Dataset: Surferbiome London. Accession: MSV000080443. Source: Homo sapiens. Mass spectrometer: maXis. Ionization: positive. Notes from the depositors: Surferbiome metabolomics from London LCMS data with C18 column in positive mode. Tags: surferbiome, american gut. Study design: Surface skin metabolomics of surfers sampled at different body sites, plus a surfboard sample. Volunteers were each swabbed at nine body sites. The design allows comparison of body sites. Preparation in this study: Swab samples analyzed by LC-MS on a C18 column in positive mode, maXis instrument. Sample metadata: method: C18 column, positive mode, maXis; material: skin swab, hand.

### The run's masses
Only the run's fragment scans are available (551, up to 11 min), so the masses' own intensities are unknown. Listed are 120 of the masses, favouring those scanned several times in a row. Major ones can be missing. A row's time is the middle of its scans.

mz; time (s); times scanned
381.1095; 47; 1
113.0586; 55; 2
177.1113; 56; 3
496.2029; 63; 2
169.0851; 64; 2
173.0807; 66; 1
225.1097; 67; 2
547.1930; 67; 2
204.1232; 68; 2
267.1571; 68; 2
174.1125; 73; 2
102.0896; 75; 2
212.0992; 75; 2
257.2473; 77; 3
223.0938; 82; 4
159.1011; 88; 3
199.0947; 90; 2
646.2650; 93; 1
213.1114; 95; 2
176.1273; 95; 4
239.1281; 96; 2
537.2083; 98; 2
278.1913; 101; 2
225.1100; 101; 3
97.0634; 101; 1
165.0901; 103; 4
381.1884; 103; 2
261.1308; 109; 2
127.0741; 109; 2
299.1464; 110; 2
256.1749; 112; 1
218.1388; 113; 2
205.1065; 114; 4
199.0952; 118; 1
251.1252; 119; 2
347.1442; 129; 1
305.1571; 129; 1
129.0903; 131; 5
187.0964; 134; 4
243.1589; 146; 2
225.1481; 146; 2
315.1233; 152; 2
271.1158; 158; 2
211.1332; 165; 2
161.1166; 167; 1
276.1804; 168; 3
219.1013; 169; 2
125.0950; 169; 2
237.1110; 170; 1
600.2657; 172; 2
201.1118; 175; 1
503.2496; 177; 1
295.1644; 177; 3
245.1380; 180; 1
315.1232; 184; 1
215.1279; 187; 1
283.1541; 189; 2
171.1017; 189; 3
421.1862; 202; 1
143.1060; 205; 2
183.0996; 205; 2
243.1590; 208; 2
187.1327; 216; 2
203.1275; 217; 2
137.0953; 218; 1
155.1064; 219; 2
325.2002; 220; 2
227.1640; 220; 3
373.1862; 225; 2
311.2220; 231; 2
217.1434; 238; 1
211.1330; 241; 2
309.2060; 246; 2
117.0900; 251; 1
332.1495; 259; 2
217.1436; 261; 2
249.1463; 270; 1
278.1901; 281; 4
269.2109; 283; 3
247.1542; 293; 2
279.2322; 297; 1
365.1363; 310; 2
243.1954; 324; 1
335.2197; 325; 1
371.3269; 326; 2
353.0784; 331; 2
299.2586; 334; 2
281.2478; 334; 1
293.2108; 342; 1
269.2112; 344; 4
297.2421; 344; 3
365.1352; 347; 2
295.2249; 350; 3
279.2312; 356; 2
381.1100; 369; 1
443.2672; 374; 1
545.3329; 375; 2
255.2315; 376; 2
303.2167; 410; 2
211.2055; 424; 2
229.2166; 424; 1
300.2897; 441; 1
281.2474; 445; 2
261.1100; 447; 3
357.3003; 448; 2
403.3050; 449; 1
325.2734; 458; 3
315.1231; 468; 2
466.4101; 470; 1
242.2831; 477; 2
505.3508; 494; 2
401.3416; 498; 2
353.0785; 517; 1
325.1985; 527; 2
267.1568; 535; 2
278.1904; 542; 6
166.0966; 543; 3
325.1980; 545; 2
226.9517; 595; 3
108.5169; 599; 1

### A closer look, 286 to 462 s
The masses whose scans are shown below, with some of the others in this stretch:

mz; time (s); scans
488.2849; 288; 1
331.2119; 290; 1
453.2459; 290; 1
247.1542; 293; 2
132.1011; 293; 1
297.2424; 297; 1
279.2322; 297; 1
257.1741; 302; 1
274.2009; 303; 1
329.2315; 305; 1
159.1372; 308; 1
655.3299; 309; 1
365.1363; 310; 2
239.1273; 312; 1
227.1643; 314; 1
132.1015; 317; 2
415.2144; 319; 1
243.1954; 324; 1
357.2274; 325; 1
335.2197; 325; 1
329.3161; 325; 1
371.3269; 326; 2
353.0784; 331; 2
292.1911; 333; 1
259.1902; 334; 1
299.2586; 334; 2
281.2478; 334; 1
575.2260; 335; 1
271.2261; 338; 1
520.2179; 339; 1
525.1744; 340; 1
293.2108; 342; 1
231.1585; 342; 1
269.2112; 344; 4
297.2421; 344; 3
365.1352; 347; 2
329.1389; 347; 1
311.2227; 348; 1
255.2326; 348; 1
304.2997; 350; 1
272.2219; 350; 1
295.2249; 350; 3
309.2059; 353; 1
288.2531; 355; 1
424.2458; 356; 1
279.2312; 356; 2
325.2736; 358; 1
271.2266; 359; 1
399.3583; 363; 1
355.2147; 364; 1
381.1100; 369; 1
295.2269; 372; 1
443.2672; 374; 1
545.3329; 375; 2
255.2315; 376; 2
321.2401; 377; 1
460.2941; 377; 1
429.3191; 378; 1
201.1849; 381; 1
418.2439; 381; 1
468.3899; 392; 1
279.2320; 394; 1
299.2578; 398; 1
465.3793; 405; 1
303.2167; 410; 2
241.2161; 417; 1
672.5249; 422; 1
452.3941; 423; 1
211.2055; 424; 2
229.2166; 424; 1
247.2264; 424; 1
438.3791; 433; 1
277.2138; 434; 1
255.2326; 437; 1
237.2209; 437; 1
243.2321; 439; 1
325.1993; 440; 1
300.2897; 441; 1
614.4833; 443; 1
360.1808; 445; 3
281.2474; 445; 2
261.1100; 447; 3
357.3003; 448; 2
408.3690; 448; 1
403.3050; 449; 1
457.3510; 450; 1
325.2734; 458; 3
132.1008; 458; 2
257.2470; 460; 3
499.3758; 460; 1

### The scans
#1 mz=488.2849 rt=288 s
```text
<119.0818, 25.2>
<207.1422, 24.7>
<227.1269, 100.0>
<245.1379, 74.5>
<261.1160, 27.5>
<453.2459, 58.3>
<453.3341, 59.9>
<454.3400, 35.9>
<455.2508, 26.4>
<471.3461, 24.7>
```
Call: Losses from the precursor: H2O + NH3 to 453.2459. No confident formula. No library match.

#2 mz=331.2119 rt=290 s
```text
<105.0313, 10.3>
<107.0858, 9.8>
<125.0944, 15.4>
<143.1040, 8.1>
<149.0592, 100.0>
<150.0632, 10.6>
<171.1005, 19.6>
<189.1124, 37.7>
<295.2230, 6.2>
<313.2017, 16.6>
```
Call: Formula candidates: C17H31O6+, score 0.90; C18H27N4O2+, score 0.08. Top candidate: [M+H]+ of C17H30O6. If C17H31O6+: fragment formulas: 189.1124 C9H17O4+, 171.1005 C9H15O3+, 149.0592 C9H9O2+, 107.0858 C8H11+. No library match.

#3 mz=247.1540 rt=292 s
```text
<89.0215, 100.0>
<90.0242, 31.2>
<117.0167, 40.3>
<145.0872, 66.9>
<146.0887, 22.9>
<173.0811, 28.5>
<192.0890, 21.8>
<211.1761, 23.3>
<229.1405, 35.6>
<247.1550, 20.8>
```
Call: Ion formula probably C12H23O5+. Much of the strong signal is not assigned to this ion.

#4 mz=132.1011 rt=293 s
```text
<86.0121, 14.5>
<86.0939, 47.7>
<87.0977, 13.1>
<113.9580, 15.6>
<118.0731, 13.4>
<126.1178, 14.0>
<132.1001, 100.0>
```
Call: Ion formula probably C6H14NO2+. A better scan would help confirm this.

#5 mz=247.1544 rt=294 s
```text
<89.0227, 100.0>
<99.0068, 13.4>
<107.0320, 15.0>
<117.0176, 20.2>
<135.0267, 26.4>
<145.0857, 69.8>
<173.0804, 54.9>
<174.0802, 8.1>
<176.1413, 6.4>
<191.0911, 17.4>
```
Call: [M+H]+ of C12H22O5, probably dibutyl (s)-malate, CCCCOC(=O)CC(O)C(=O)OCCCC.
Ranked candidates for C12H22O5 [M+H]+: dibutyl (s)-malate, CCCCOC(=O)CC(O)C(=O)OCCCC 72% | not listed 28%
Peaks: 191.0911: C8H15O5+ | 173.0804: C8H13O4+ | 145.0857: C7H13O3+ | 117.0176: C4H5O4+ | 99.0068: C4H3O3+ | 89.0227: C3H5O3+

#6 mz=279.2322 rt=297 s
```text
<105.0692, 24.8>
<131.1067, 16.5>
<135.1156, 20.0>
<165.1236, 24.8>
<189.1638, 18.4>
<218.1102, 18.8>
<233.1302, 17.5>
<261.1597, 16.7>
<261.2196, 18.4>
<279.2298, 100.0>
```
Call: Composition C18H31O2+; not identified further.

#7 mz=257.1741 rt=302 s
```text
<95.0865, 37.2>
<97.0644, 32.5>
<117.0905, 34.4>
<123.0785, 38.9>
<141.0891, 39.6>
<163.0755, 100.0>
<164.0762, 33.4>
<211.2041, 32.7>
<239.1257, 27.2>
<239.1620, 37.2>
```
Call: Losses from the precursor: H2O to 239.1620. No confident formula. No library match.

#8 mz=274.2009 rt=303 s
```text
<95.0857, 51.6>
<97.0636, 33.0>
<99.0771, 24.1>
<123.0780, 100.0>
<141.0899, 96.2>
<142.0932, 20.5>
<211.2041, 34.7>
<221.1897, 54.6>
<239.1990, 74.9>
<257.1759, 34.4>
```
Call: Ion formula probably C14H28NO4+. Much of the strong signal is not assigned to this ion.

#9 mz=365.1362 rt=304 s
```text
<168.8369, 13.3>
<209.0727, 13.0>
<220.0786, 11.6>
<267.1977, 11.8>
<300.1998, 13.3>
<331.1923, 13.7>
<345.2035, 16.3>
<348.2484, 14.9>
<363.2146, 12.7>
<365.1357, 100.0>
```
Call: Composition C20H22NaO5+; not identified further. This ion alone may not settle the call.

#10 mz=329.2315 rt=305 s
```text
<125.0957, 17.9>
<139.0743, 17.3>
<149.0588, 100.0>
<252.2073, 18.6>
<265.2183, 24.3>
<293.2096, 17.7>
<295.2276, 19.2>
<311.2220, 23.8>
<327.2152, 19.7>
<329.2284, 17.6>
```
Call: Ion formula probably C18H33O5+.

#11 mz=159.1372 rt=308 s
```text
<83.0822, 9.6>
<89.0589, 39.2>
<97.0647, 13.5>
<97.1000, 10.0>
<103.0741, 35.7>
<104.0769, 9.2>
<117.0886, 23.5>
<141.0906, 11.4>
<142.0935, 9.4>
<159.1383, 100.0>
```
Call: Ion formula probably C9H19O2+. A better scan would help confirm this.
Ranked candidates for C9H18O2 [M+H]+: Heptyl acetate, CCCCCCCOC(C)=O 17% | Methyl n-octanoate, CCCCCCCC(=O)OC 8% | 3-hydroxy-6-methyloctan-2-one, CCC(C)CCC(O)C(C)=O 5% | 7-methyloctanoic acid, CC(C)CCCCCC(=O)O 4% | not listed 66%
Peaks: 159.1383: precursor | 103.0741: C5H11O2+ | 97.1000: C7H13+ | 97.0647: C6H9O+

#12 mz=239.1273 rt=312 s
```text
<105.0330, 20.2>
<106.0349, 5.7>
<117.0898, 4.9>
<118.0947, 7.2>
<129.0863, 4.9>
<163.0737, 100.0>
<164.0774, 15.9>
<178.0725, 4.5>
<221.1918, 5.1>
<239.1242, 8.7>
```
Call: Likely formula C13H18O4 ([M+H]+, ion C13H19O4+). A better scan would help confirm this.
Ranked candidates for C13H18O4 [M+H]+: 1-(2-hydroxypropoxy)propan-2-yl benzoate, CC(O)COCC(C)OC(=O)c1ccccc1 35% | 1-(1-hydroxypropan-2-yloxy)propan-2-yl benzoate, CC(CO)OCC(C)OC(=O)c1ccccc1 3% | [(4S,5S)-4,5-dihydroxyhexan-2-yl] benzoate, CC(CC(O)C(C)O)OC(=O)c1ccccc1 3% | not listed 59%
Peaks: 239.1242: precursor | 163.0737: C10H11O2+ | 117.0898: C6H13O2+ | 105.0330: C7H5O+

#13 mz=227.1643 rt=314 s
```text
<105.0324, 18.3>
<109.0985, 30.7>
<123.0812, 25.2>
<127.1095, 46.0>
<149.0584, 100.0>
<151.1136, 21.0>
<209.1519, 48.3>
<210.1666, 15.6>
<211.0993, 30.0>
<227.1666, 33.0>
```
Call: Ion formula probably C13H23O3+. Much of the strong signal is not assigned to this ion.

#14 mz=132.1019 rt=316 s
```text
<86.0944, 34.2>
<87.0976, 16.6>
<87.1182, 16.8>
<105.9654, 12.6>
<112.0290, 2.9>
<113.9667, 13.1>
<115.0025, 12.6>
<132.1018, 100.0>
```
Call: Composition C6H14NO2+; not identified further. A better scan would help confirm this.

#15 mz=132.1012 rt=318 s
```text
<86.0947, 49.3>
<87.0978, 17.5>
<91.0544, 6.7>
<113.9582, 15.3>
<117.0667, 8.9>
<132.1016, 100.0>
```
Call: Ion formula probably C6H14NO2+. A better scan would help confirm this.

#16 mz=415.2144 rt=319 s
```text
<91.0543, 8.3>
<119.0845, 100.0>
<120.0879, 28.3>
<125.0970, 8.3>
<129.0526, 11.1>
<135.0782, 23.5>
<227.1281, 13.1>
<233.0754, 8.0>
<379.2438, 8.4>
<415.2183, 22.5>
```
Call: Likely formula C24H30O6 ([M+H]+, ion C24H31O6+). A better scan would help confirm this.
Peaks: 227.1281: C12H19O4+ | 119.0845: C9H11+ | 91.0543: C7H7+

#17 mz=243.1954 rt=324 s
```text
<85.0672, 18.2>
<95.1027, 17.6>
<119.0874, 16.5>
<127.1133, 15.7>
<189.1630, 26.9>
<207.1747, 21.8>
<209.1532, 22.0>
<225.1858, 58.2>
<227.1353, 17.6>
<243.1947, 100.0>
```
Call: Composition C14H27O3+; not identified further.

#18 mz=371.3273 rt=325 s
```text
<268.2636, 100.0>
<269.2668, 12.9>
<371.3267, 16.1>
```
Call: Ion formula probably C21H43N2O3+.
Peaks: 371.3267: precursor | 268.2636: C17H34NO+

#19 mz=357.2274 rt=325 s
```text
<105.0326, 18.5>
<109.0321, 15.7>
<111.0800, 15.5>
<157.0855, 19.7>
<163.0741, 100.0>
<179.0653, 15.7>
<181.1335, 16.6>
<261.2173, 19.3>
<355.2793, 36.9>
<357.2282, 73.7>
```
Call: Small ions: 157.0855 C8H13O3+. No confident formula. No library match.

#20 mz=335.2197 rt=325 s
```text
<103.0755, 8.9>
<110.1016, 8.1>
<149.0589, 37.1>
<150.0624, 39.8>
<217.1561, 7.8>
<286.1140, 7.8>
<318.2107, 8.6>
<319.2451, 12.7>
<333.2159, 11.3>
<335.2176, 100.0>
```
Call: Ion formula probably C18H32NaO4+. A better scan would help confirm this.

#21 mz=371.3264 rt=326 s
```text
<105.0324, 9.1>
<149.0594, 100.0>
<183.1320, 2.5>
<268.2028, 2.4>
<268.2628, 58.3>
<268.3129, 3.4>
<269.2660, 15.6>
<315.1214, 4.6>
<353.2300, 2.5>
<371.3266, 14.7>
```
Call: Composition C21H43N2O3+; not identified further. A better scan would help confirm this.
Peaks: 371.3266: precursor | 268.2628: C17H34NO+ | 149.0594: C9H9O2+ | 105.0324: C7H5O+

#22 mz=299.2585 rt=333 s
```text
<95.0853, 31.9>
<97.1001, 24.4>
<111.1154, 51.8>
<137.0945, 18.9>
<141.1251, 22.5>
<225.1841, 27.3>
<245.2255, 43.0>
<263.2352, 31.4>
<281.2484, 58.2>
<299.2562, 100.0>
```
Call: Composition C18H35O3+; not identified further.

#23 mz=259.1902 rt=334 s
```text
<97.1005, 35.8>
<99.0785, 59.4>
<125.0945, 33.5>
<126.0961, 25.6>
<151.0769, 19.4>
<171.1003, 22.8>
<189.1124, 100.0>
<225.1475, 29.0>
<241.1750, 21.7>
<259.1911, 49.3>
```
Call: Ion formula probably C14H27O4+. Much of the strong signal is not assigned to this ion.

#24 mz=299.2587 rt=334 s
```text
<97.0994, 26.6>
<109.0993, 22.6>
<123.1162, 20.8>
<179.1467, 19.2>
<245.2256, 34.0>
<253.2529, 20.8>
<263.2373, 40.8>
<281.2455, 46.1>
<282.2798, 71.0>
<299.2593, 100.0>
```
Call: Losses from the precursor: H2O to 281.2455, 2 H2O to 263.2373, CH2O2 to 253.2529, 3 H2O to 245.2256. Small ions: 123.1162 C9H15+. No confident formula. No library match.

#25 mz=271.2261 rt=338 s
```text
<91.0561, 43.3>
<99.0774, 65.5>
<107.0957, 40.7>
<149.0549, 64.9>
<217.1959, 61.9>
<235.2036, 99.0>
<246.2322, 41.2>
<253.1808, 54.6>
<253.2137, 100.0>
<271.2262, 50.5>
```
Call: Composition C16H31O3+; not identified further. A better scan would help confirm this. Much of the strong signal is not assigned to this ion.

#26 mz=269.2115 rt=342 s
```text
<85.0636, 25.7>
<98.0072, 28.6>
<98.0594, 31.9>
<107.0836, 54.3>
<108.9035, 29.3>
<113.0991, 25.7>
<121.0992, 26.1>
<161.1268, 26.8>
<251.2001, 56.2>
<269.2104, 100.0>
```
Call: Composition C16H29O3+; not identified further. Much of the strong signal is not assigned to this ion.

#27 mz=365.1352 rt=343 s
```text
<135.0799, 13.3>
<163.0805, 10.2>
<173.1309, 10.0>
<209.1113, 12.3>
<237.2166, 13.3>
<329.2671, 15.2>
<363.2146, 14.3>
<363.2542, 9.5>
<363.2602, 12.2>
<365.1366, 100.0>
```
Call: Composition C20H22NaO5+; not identified further. This ion alone may not settle the call.

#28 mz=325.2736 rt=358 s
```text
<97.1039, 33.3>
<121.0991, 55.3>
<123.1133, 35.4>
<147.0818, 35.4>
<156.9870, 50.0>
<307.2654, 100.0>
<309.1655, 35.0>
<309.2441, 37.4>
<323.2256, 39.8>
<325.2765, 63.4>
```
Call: No confident formula. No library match.

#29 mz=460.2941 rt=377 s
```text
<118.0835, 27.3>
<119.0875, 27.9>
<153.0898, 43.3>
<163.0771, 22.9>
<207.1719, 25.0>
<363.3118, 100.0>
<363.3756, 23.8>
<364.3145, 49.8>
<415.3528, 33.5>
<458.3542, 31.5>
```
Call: Ion formula probably C20H46NO8S+. A better scan would help confirm this.

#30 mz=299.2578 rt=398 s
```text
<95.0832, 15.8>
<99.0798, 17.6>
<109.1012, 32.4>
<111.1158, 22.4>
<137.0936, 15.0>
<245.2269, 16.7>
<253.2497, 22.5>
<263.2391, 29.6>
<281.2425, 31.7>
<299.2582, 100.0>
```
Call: Composition C18H35O3+; not identified further.

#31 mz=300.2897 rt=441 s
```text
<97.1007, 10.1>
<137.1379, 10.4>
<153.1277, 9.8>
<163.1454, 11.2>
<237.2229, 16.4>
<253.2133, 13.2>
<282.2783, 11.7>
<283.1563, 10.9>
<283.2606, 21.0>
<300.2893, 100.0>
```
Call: Composition C18H38NO2+; not identified further.

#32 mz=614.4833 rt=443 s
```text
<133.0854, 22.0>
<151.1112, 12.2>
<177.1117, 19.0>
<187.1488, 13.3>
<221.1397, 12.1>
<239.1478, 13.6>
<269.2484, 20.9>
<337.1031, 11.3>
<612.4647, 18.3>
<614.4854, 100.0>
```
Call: Ion formula probably C31H68NO10+.

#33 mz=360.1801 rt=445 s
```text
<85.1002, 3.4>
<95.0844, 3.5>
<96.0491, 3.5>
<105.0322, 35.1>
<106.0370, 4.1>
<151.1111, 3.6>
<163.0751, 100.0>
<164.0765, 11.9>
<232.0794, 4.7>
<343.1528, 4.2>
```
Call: [M+NH4]+ of C20H22O5; probably Di(propylene glycol) dibenzoate, CC(COCC(C)OC(=O)c1ccccc1)OC(=O)c1ccccc1 or a near isomer.
Ranked candidates for C20H22O5 [M+NH4]+: Di(propylene glycol) dibenzoate, CC(COCC(C)OC(=O)c1ccccc1)OC(=O)c1ccccc1 43% | 2-(2-benzoyloxypropoxy)propyl benzoate, CC(COC(=O)c1ccccc1)OCC(C)OC(=O)c1ccccc1 14% | 2-(1-benzoyloxypropan-2-yloxy)propyl benzoate, CC(COC(=O)c1ccccc1)OC(C)COC(=O)c1ccccc1 6% | 3-(3-benzoyloxypropoxy)propyl benzoate, O=C(OCCCOCCCOC(=O)c1ccccc1)c1ccccc1 4% | not listed 33%
Peaks: 343.1528: C20H23O5+ | 163.0751: C10H11O2+ | 105.0322: C7H5O+

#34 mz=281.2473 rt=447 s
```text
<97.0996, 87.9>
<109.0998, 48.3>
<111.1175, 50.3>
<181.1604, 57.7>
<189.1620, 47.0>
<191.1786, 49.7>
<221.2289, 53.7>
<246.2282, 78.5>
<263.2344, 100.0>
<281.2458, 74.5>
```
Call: Composition C18H33O2+; not identified further. Much of the strong signal is not assigned to this ion.

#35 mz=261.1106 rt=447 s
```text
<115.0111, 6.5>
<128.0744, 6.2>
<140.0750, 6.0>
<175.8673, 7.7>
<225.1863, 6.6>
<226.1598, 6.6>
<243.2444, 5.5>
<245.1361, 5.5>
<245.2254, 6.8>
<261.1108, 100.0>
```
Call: No confident formula. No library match.

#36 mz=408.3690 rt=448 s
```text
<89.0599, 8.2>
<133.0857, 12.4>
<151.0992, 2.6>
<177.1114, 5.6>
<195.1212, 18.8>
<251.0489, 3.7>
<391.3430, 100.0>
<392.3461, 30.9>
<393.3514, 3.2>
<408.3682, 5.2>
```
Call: Ion formula probably C22H50NO5+. A better scan would help confirm this.

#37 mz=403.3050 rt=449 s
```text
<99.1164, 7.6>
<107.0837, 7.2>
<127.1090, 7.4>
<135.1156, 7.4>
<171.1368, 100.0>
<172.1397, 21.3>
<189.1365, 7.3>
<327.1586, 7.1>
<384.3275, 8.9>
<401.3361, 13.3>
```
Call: [M+H]+ of C22H42O6; a weak lead is Triethylene glycol bis(2-ethylhexanoate), CCCCC(CC)C(=O)OCCOCCOCCOC(=O)C(CC)CCCC or something close to it.
Ranked candidates for C22H42O6 [M+H]+: Triethylene glycol bis(2-ethylhexanoate), CCCCC(CC)C(=O)OCCOCCOCCOC(=O)C(CC)CCCC 19% | 2-[2-[2-(2-ethylhexanoyloxy)ethoxy]ethoxy]ethyl octanoate, CCCCCCCC(=O)OCCOCCOCCOC(=O)C(CC)CCCC 3% | not listed 78%
Peaks: 171.1368: C10H19O2+ | 135.1156: C10H15+ | 99.1164: C7H15+

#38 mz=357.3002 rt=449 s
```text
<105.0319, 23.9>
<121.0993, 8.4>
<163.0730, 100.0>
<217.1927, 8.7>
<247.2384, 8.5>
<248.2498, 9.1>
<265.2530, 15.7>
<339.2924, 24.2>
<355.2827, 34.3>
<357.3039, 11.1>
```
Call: Ion formula probably C21H41O4+. Much of the strong signal is not assigned to this ion.

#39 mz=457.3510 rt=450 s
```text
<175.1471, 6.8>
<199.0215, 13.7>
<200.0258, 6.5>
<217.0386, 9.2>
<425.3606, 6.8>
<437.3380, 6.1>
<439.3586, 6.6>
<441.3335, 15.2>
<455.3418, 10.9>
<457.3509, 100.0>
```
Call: Ion formula probably C24H50NaO6+. This ion alone may not settle the call.

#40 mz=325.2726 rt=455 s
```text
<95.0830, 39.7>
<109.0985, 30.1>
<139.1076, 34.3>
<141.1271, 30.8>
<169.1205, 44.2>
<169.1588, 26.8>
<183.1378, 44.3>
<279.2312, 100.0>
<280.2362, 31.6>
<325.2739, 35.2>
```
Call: Ion formula probably C20H37O3+. A better scan would help confirm this.

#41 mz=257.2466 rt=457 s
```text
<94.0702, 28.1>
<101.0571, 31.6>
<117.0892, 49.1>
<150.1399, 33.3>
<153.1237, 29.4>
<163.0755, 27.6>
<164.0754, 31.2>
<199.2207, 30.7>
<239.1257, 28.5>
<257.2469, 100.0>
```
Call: Ion formula probably C16H33O2+. A better scan would help confirm this. Much of the strong signal is not assigned to this ion.

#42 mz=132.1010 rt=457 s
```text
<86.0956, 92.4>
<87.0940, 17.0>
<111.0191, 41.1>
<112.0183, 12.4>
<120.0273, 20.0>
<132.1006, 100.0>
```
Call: Losses from the precursor: CH2O2 to 86.0956. Small ions: 86.0956 C5H12N+. No confident formula. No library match.

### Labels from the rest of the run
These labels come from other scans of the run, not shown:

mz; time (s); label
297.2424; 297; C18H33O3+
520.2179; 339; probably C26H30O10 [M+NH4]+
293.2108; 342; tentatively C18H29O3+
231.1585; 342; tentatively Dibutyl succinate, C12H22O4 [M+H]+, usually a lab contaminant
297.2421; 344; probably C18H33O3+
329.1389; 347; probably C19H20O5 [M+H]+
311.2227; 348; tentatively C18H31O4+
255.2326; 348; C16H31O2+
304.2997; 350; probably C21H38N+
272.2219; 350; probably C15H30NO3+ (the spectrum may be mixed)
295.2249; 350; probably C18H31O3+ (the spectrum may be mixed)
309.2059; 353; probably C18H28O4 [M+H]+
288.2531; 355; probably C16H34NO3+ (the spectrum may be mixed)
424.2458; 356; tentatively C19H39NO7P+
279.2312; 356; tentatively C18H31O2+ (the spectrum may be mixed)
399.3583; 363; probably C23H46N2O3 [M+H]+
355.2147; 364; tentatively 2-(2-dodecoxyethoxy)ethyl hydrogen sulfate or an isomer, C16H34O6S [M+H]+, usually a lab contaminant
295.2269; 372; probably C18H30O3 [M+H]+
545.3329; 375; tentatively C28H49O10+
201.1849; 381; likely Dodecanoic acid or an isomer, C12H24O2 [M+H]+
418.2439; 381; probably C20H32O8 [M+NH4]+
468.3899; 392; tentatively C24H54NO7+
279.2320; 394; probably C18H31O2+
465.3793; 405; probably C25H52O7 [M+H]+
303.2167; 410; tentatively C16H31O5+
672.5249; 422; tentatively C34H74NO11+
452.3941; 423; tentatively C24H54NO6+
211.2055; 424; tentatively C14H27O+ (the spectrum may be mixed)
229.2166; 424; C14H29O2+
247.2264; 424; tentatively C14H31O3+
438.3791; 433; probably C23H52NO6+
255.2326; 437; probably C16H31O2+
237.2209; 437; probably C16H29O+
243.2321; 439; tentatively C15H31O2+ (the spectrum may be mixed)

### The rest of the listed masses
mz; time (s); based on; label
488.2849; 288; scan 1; unassigned
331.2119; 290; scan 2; unassigned
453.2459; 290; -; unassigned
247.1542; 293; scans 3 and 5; likely dibutyl (s)-malate, C12H22O5 [M+H]+, usually a lab contaminant
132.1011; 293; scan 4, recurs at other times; tentatively C6H14NO2+ (perhaps background, or a peak's tail)
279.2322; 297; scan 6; probably C18H31O2+
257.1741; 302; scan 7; unassigned
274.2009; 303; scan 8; tentatively C14H28NO4+ (the spectrum may be mixed)
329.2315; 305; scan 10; tentatively C18H33O5+
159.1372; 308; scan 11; tentatively C9H19O2+
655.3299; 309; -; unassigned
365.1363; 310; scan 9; probably C20H22NaO5+
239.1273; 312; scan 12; probably C13H18O4 [M+H]+
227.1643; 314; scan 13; tentatively C13H23O3+ (the spectrum may be mixed)
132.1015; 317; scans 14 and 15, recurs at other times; probably C6H14NO2+ (perhaps background, or a peak's tail)
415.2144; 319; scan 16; probably C24H30O6 [M+H]+
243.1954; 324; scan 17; probably C14H27O3+
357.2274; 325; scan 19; unassigned
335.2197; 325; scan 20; tentatively C18H32NaO4+
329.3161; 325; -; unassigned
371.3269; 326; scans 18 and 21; tentatively C21H43N2O3+
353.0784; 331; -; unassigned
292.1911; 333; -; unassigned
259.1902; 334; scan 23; tentatively C14H27O4+ (the spectrum may be mixed)
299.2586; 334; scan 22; probably C18H35O3+
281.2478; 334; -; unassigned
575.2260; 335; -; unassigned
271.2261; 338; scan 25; probably C16H31O3+ (the spectrum may be mixed)
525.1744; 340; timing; probably [M+Na]+ of the molecule that gives 520.2179 (C26H30O10)
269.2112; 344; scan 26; probably C16H29O3+ (the spectrum may be mixed)
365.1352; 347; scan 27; probably C20H22NaO5+
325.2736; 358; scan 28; unassigned
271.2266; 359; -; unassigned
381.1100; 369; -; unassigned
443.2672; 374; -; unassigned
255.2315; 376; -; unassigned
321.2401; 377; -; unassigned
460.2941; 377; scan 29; tentatively C20H46NO8S+
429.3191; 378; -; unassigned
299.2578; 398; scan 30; probably C18H35O3+
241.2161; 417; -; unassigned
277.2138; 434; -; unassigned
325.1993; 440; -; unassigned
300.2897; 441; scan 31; probably C18H38NO2+
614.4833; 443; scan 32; tentatively C31H68NO10+
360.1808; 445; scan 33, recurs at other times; likely Di(propylene glycol) dibenzoate or an isomer, C20H22O5 [M+NH4]+, usually a lab contaminant (perhaps background, or a peak's tail)
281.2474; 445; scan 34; probably C18H33O2+ (the spectrum may be mixed)
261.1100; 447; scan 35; unassigned
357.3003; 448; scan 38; tentatively C21H41O4+ (the spectrum may be mixed)
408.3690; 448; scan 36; tentatively C22H50NO5+
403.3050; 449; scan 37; tentatively Triethylene glycol bis(2-ethylhexanoate) or an isomer, C22H42O6 [M+H]+, usually a lab contaminant
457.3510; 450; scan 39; tentatively C24H50NaO6+
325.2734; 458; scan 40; tentatively C20H37O3+
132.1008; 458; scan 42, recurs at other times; unassigned (perhaps background, or a peak's tail)
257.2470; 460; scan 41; tentatively C16H33O2+ (the spectrum may be mixed)
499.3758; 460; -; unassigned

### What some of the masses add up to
- At 339 s, 2 masses probably come from one molecule, C26H30O10: 520.2179 [M+NH4]+ and 525.1744 [M+Na]+.